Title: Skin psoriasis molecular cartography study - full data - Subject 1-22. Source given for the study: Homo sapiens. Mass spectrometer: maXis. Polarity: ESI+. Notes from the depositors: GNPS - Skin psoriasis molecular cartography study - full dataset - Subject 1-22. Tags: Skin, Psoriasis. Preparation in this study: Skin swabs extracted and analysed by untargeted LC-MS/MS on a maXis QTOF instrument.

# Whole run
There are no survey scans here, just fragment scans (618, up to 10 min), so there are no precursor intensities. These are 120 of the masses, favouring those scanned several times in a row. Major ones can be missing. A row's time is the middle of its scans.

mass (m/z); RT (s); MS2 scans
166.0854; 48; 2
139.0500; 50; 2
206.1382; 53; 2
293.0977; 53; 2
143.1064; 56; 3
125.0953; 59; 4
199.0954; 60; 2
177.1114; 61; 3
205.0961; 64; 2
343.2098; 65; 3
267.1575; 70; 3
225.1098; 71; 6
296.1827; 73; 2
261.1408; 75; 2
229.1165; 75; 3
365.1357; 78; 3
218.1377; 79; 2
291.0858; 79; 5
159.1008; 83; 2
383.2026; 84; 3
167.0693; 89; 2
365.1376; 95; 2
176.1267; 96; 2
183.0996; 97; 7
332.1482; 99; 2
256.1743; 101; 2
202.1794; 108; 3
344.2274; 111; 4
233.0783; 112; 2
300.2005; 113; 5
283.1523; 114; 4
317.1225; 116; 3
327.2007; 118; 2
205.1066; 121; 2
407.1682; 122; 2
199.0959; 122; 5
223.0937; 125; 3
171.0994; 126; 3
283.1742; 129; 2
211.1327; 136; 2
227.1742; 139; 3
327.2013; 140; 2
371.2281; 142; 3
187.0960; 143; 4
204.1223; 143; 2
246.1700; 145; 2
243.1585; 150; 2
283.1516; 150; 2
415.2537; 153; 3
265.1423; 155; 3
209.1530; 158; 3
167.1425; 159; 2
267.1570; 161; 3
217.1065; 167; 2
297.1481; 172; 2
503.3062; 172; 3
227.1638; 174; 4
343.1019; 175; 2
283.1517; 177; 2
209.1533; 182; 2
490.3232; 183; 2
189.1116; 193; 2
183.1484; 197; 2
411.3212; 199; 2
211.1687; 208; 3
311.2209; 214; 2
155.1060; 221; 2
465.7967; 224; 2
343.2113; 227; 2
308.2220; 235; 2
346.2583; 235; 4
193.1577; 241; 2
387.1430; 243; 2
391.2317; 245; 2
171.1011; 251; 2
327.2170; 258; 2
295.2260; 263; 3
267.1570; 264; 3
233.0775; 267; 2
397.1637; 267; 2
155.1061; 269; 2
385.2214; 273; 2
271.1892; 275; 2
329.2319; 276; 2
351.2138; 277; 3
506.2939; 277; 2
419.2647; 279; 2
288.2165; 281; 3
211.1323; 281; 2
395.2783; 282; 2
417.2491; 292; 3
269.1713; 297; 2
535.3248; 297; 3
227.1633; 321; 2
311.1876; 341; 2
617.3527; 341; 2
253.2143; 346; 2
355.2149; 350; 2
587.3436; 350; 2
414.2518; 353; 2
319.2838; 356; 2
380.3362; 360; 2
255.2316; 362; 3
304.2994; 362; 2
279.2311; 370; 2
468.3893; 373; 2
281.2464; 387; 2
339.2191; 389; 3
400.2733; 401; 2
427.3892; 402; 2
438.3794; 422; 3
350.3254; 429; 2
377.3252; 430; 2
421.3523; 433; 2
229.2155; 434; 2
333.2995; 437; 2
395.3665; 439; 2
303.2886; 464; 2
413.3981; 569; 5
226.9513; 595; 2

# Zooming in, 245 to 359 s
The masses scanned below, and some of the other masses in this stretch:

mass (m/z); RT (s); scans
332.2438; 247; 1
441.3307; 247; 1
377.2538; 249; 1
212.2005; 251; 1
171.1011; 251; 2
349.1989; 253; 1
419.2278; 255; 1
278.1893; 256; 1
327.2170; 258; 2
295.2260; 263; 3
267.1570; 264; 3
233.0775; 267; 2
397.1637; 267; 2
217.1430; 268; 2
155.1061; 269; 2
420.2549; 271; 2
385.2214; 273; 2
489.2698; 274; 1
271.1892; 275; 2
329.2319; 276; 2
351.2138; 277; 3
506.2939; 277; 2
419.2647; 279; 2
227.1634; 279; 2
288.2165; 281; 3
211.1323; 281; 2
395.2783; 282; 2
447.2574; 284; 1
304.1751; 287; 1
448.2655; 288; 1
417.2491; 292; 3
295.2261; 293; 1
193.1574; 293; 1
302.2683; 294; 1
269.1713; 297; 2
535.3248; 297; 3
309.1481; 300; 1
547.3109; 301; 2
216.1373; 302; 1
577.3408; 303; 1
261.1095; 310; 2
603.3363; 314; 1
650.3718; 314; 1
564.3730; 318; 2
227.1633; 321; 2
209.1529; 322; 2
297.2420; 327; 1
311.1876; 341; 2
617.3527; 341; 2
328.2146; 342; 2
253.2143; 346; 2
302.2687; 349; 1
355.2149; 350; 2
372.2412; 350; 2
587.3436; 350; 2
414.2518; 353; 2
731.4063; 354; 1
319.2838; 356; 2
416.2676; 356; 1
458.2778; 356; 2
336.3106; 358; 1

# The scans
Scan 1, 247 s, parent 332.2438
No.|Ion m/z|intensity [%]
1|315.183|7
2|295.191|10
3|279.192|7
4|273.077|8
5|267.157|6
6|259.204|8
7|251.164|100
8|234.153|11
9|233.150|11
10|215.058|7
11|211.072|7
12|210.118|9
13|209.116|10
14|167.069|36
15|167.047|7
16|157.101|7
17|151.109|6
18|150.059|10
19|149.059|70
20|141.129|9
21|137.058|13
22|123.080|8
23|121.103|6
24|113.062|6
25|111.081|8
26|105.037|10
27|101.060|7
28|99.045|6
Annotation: Tentative composition C17H34NO5+. (p = 0.57).
Annotated peaks:
- 251.164 = C15H23O3+
- 167.069 = C9H11O3+
- 157.101 = C12H13+
- 149.059 = C9H9O2+
- 123.080 = C8H11O+
- 111.081 = C7H11O+
- 101.060 = C5H9O2+
- 99.045 = C5H7O2+

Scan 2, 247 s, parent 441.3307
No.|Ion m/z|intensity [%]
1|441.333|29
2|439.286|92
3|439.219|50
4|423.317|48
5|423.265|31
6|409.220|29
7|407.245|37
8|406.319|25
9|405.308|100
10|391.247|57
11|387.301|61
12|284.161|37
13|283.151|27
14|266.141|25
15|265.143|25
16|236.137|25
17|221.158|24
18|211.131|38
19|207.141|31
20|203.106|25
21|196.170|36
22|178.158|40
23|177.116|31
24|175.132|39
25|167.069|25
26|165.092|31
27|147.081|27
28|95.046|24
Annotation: Tentative composition C24H45N2O5+. This scan alone may not settle the call.

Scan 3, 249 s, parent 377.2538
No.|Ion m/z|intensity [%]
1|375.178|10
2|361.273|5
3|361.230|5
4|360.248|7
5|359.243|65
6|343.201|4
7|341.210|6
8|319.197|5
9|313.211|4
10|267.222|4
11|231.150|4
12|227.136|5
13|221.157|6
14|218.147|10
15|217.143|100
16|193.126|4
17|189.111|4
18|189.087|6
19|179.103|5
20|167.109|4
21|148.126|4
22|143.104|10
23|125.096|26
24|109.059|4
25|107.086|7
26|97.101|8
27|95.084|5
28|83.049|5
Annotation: Tentative composition C19H37O7+.
Annotated peaks:
- 359.243 = C19H35O6+ (loss of H2O)
- 217.143 = C11H21O4+
- 125.096 = C8H13O+
- 107.086 = C8H11+
- 97.101 = C7H13+
- 95.084 = C7H11+
- 83.049 = C5H7O+

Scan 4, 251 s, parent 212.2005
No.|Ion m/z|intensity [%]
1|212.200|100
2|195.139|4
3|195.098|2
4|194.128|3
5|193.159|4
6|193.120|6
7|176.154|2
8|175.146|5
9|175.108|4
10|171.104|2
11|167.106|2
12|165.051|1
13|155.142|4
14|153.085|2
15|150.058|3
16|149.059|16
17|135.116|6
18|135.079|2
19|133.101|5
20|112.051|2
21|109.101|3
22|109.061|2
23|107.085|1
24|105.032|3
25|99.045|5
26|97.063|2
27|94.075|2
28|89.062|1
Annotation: Tentative composition C13H26NO+.

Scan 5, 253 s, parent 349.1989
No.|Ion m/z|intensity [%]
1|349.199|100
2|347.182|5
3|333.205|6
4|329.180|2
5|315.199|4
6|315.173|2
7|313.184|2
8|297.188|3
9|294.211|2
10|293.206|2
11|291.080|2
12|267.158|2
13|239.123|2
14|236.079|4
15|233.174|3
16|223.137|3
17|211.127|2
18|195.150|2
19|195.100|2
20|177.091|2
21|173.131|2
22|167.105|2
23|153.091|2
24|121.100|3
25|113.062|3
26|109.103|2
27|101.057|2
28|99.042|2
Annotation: Tentative composition C20H29O5+. This scan alone may not settle the call.

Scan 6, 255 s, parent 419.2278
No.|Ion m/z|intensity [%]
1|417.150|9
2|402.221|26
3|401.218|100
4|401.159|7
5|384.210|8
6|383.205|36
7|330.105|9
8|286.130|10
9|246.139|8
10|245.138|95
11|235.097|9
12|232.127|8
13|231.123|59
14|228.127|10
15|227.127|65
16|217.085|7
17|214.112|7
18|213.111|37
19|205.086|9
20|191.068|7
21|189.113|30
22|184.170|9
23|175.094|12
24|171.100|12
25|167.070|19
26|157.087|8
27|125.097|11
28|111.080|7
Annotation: Tentative composition C20H35O9+.
Annotated peaks:
- 401.218 = C20H33O8+ (loss of H2O)
- 383.205 = C20H31O7+ (loss of 2 H2O)
- 245.138 = C12H21O5+
- 231.123 = C11H19O5+
- 227.127 = C12H19O4+
- 217.085 = C13H13O3+
- 213.111 = C11H17O4+
- 205.086 = C12H13O3+
- 189.113 = C9H17O4+
- 171.100 = C9H15O3+
- 167.070 = C9H11O3+
- 125.097 = C8H13O+
- 111.080 = C7H11O+

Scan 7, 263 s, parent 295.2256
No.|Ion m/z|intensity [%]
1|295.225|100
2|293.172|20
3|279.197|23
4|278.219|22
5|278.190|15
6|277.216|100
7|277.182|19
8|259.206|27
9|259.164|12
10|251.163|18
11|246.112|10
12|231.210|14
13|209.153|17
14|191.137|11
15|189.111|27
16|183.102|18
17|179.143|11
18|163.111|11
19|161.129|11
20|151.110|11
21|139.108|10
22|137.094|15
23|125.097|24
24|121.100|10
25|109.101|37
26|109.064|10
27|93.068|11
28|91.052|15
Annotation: The ion is C18H31O3+. (p = 1.00).
Annotated peaks:
- 295.225 = C18H31O3+ precursor
- 277.216 = C18H29O2+ (loss of H2O)
- 259.206 = C18H27O+ (loss of 2 H2O)
- 251.163 = C15H23O3+ (loss of C3H8)
- 231.210 = C17H27+ (loss of CH2O2 + H2O)
- 209.153 = C13H21O2+ (loss of C5H10O)
- 183.102 = C10H15O3+
- 179.143 = C12H19O+
- 163.111 = C11H15O+
- 151.110 = C10H15O+
- 121.100 = C9H13+
- 109.101 = C8H13+
- 109.064 = C7H9O+
- 93.068 = C7H9+

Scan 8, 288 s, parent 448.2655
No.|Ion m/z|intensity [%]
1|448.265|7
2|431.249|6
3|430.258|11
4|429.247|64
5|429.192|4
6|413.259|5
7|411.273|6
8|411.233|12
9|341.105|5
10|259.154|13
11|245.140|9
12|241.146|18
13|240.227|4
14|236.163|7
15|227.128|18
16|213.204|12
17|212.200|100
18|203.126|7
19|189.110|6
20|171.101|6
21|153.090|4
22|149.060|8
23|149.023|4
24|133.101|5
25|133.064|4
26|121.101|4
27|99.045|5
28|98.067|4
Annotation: Formula candidates: C20H38N3O8+ 0.36; C25H38NO6+ 0.33. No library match.

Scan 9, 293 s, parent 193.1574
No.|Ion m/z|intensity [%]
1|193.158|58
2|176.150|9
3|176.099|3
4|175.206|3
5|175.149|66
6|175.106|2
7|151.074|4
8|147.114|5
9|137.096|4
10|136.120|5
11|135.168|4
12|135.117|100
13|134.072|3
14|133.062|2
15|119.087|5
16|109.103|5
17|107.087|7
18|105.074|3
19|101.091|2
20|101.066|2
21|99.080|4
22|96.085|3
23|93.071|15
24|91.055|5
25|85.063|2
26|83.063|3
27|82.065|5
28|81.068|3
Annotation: Likely formula C13H20O ([M+H]+, ion C13H21O+). This scan alone may not settle the call. (p = 0.74).
Chance of each structure for C13H20O [M+H]+:
- Ionone, CC(=O)C=CC1C(C)=CCCC1(C)C, p=9%
- 1-(3-methyl-6-prop-1-en-2-ylcyclohex-2-en-1-yl)propan-2-one, C=C(C)C1CCC(C)=CC1CC(C)=O, p=5%
- pseudoionone, CC(=O)C=CC=C(C)CCC=C(C)C, p=3%
- something else, p=83%
Annotated peaks:
- 193.158 = C13H21O+ precursor
- 135.117 = C10H15+ (loss of C3H6O)
- 99.080 = C6H11O+ (loss of C7H10)

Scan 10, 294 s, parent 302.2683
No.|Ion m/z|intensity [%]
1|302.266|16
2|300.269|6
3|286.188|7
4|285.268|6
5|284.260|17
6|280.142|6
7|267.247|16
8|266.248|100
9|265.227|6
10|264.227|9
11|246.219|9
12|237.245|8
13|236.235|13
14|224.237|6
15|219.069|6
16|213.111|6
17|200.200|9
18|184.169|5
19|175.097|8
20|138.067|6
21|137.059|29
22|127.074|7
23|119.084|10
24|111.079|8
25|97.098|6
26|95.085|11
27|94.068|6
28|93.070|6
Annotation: The ion is C17H36NO3+. (p = 0.93).
Annotated peaks:
- 302.266 = C17H36NO3+ precursor
- 266.248 = C17H32NO+ (loss of 2 H2O)
- 236.235 = C16H30N+
- 224.237 = C15H30N+ (loss of C2H6O3)
- 200.200 = C12H26NO+
- 184.169 = C11H22NO+
- 127.074 = C7H11O2+
- 119.084 = C9H11+
- 111.079 = C7H11O+
- 95.085 = C7H11+
- 93.070 = C7H9+

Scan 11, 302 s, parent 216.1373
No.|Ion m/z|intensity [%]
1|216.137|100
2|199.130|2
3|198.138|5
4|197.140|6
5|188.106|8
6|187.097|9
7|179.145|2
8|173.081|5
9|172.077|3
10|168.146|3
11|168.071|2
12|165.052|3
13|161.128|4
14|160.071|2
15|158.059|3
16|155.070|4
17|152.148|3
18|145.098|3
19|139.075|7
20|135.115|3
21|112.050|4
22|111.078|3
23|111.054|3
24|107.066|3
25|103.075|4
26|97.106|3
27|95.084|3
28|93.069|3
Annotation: Tentative composition C14H18NO+.

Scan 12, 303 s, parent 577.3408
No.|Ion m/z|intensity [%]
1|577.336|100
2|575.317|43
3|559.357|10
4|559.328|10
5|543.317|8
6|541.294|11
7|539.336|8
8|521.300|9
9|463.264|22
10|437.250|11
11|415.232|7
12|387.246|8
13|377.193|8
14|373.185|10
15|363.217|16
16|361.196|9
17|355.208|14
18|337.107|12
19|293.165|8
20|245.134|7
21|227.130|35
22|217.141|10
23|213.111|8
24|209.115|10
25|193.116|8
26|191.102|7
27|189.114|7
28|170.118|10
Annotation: Mass differences fit H2O to 559.328. Low-mass fragments fit 170.118 C9H16NO2+. No confident formula. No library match.

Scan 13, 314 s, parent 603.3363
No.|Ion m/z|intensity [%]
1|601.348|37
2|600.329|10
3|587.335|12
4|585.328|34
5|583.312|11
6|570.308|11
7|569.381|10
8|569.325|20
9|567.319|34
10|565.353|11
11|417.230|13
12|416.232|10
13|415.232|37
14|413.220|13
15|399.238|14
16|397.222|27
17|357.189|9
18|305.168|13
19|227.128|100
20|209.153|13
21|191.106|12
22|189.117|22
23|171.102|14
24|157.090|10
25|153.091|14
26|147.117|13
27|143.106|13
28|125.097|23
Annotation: Tentative composition C30H51O12+. (p = 0.80).
Annotated peaks:
- 585.328 = C30H49O11+ (loss of H2O)
- 567.319 = C30H47O10+ (loss of 2 H2O)
- 417.230 = C17H37O11+
- 415.232 = C21H35O8+
- 399.238 = C21H35O7+
- 397.222 = C21H33O7+
- 357.189 = C18H29O7+
- 227.128 = C12H19O4+
- 209.153 = C13H21O2+
- 191.106 = C12H15O2+
- 153.091 = C9H13O2+
- 147.117 = C11H15+
- 143.106 = C8H15O2+
- 125.097 = C8H13O+

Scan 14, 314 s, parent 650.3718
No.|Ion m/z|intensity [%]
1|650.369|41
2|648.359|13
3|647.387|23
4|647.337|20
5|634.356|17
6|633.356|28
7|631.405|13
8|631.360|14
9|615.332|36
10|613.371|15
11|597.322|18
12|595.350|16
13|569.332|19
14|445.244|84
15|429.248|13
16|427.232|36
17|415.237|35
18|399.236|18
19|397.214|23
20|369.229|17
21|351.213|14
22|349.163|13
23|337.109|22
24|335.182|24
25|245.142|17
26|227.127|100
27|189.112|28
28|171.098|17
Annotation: Mass differences fit H2O + NH3 to 615.332. No confident formula. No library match.

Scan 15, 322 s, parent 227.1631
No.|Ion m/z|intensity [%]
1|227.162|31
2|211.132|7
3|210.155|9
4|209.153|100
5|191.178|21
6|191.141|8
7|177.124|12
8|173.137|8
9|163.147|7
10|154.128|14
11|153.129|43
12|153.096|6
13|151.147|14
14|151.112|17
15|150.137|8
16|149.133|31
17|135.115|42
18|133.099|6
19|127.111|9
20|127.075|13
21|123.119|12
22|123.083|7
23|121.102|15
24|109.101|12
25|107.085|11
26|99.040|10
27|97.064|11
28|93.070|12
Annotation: The ion is C13H23O3+. (p = 0.96).
Annotated peaks:
- 227.162 = C13H23O3+ precursor
- 211.132 = C12H19O3+ (loss of CH4)
- 209.153 = C13H21O2+ (loss of H2O)
- 191.141 = C13H19O+ (loss of 2 H2O)
- 163.147 = C12H19+ (loss of CH2O2 + H2O)
- 151.147 = C11H19+ (loss of C2H4O3)
- 151.112 = C10H15O+ (loss of C3H8O2)
- 149.133 = C11H17+ (loss of C2H6O3)
- 127.111 = C8H15O+
- 127.075 = C7H11O2+
- 121.102 = C9H13+
- 109.101 = C8H13+
- 107.085 = C8H11+
- 97.064 = C6H9O+
- 93.070 = C7H9+

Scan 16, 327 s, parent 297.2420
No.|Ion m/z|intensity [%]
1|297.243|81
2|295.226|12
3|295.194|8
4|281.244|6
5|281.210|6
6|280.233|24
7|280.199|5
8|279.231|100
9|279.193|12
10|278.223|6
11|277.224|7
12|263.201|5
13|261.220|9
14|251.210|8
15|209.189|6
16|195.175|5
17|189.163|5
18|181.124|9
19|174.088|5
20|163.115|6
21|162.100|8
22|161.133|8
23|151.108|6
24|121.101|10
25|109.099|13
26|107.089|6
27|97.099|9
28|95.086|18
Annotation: The ion is C18H33O3+. (p = 1.00).
Annotated peaks:
- 297.243 = C18H33O3+ precursor
- 281.210 = C17H29O3+ (loss of CH4)
- 279.231 = C18H31O2+ (loss of H2O)
- 263.201 = C17H27O2+
- 261.220 = C18H29O+ (loss of 2 H2O)
- 209.189 = C14H25O+ (loss of C4H8O2)
- 195.175 = C13H23O+
- 161.133 = C12H17+
- 121.101 = C9H13+
- 95.086 = C7H11+

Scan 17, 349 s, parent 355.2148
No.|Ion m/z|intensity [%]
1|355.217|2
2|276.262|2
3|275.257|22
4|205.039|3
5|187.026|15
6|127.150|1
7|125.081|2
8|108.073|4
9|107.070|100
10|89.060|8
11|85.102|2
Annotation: Likely 2-(2-dodecoxyethoxy)ethyl hydrogen sulfate, CCCCCCCCCCCCOCCOCCOS(=O)(=O)O or a close isomer (C16H34O6S, [M+H]+). (p = 0.76).
Annotated peaks:
- 355.217 = C16H35O6S+ precursor
- 275.257 = C16H35O3+ (loss of SO3)
- 187.026 = C4H11O6S+
- 107.070 = C4H11O3+
- 89.060 = C4H9O2+

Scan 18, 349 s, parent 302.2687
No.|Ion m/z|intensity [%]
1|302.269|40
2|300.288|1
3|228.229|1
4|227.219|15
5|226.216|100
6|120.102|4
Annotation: Likely formula C17H35NO3 ([M+H]+, ion C17H36NO3+). (p = 0.99).
Annotated peaks:
- 302.269 = C17H36NO3+ precursor
- 226.216 = C14H28NO+ (loss of C3H8O2)
- 120.102 = C5H14NO2+

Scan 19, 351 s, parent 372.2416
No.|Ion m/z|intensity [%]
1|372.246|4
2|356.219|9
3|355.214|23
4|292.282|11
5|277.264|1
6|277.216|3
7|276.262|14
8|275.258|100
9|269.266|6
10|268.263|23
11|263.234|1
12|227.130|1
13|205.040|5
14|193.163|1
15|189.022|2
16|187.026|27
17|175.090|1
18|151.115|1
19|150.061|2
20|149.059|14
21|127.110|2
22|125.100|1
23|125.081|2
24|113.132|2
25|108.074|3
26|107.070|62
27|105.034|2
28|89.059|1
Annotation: Comes out with scan 17, and together they fit one molecule, C16H34O6S, as [M+H]+ there and [M+NH4]+ here. [M+NH4]+ of C16H34O6S; a weak lead is 2-(2-dodecoxyethoxy)ethyl hydrogen sulfate, CCCCCCCCCCCCOCCOCCOS(=O)(=O)O or something close to it. (p = 0.63).
Annotated peaks:
- 355.214 = C16H35O6S+ (loss of NH3)
- 275.258 = C16H35O3+ (loss of H3NO3S)
- 187.026 = C4H11O6S+
- 149.059 = C9H9O2+
- 107.070 = C4H11O3+

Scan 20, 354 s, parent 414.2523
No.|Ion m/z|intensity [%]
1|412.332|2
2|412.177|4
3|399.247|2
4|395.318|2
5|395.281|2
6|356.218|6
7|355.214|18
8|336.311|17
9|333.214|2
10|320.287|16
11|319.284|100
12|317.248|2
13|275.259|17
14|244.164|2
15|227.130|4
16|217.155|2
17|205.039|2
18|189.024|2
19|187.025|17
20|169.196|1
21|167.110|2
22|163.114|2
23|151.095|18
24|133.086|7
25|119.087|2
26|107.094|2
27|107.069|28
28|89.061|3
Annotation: Likely formula C18H36O7S ([M+NH4]+, ion C18H40NO7S+). This scan alone may not settle the call. (p = 0.83).
Chance of each structure for C18H36O7S [M+NH4]+:
- CCCCCCCCCCCCOCCOCCOS(=O)(=O)OC(C)=O (in silico), p=13%
- something else, p=87%
Annotated peaks:
- 355.214 = C16H35O6S+ (loss of C2H5NO)
- 319.284 = C18H39O4+ (loss of HNO3S)
- 275.259 = C16H35O3+
- 187.025 = C4H11O6S+
- 151.095 = C6H15O4+
- 133.086 = C6H13O3+
- 107.069 = C4H11O3+

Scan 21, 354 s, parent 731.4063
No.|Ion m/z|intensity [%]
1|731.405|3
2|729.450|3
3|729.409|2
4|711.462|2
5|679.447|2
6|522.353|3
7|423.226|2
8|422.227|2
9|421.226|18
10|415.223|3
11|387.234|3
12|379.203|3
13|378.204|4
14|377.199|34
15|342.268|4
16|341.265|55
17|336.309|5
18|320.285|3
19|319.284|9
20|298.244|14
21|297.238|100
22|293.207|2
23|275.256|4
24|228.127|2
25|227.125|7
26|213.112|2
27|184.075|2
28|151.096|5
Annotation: Appears at about the same time as scan 17, and together they fit one molecule, C16H34O6S, as [M+H]+ there and [2M+Na]+ here. So this ion is probably C32H68NaO12S2+.
Annotated peaks:
- 731.405 = C32H68NaO12S2+ precursor
- 377.199 = C18H33O6S+
- 319.284 = C18H39O4+
- 297.238 = C16H34NaO3+
- 275.256 = C16H35O3+
- 151.096 = C6H15O4+

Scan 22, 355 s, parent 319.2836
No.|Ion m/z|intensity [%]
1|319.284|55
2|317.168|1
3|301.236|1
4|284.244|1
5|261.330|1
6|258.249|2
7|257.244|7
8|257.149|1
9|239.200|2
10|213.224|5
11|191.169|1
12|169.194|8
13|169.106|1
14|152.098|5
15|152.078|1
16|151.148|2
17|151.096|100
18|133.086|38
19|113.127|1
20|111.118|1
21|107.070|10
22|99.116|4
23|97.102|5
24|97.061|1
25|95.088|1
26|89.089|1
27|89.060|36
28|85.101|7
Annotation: The ion is C18H39O4+. (p = 0.99).
Annotated peaks:
- 319.284 = C18H39O4+ precursor
- 169.194 = C12H25+
- 151.096 = C6H15O4+
- 107.070 = C4H11O3+
- 99.116 = C7H15+
- 97.102 = C7H13+
- 85.101 = C6H13+

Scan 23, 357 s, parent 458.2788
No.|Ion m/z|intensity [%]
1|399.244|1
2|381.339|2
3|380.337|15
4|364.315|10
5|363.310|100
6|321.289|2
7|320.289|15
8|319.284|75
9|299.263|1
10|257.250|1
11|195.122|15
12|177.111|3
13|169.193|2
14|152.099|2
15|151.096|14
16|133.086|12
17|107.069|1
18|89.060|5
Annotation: Likely formula C20H40O8S ([M+NH4]+, ion C20H44NO8S+). This scan alone may not settle the call. (p = 0.84).
Chance of each structure for C20H40O8S [M+NH4]+:
- CCCCCCCCCCCCOCCOCCOCCOS(=O)(=O)OC(C)=O (in silico), p=15%
- something else, p=85%
Annotated peaks:
- 363.310 = C20H43O5+ (loss of HNO3S)
- 319.284 = C18H39O4+
- 195.122 = C8H19O5+
- 151.096 = C6H15O4+
- 133.086 = C6H13O3+
- 89.060 = C4H9O2+

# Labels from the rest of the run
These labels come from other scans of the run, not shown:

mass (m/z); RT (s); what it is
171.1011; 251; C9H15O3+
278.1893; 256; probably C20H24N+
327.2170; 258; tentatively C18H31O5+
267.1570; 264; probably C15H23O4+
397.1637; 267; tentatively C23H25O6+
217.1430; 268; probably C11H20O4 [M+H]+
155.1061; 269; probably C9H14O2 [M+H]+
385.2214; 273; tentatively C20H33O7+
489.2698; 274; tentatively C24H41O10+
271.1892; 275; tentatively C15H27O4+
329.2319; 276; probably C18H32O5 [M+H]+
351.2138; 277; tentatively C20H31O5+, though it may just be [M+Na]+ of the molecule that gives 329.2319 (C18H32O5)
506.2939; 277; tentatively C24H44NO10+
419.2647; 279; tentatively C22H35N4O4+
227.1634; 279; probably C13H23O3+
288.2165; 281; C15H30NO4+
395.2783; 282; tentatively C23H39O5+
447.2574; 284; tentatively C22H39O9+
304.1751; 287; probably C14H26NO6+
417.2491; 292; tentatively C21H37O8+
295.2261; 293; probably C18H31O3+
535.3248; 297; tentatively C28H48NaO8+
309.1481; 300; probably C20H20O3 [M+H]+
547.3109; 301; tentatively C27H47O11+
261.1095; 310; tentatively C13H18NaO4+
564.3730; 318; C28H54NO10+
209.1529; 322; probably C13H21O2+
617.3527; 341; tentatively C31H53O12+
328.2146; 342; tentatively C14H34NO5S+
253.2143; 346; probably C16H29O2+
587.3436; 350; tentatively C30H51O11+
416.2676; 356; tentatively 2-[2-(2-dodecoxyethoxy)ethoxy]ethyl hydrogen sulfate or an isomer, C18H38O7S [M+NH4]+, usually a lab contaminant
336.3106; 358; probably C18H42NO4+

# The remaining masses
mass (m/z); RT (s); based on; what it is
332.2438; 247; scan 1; tentatively C17H34NO5+
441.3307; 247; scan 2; tentatively C24H45N2O5+
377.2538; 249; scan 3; tentatively C19H37O7+
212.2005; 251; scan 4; tentatively C13H26NO+
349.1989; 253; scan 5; tentatively C20H29O5+
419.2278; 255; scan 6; tentatively C20H35O9+
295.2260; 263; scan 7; C18H31O3+
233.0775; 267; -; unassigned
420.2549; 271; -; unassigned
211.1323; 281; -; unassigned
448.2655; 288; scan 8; unassigned
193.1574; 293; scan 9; probably C13H20O [M+H]+
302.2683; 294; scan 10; C17H36NO3+
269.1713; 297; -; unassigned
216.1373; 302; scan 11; tentatively C14H18NO+
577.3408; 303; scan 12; unassigned
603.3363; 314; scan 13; tentatively C30H51O12+
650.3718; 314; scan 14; unassigned
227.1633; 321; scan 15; C13H23O3+
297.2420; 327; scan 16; C18H33O3+
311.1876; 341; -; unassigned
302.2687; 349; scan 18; probably C17H35NO3 [M+H]+
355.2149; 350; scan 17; likely 2-(2-dodecoxyethoxy)ethyl hydrogen sulfate or an isomer, C16H34O6S [M+H]+, usually a lab contaminant
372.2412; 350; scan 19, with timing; probably [M+NH4]+ of the molecule that gives 355.2149 (likely 2-(2-dodecoxyethoxy)ethyl hydrogen sulfate or an isomer), usually a lab contaminant
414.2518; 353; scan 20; probably C18H36O7S [M+NH4]+
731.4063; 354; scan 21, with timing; probably [2M+Na]+ of the molecule that gives 355.2149 (likely 2-(2-dodecoxyethoxy)ethyl hydrogen sulfate or an isomer), usually a lab contaminant
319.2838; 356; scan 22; C18H39O4+
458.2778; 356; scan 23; probably C20H40O8S [M+NH4]+

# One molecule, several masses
- At 350 s, 3 masses probably come from one molecule, likely 2-(2-dodecoxyethoxy)ethyl hydrogen sulfate or an isomer (C16H34O6S), usually a lab contaminant: 355.2149 [M+H]+, 372.2412 [M+NH4]+ and 731.4063 [2M+Na]+.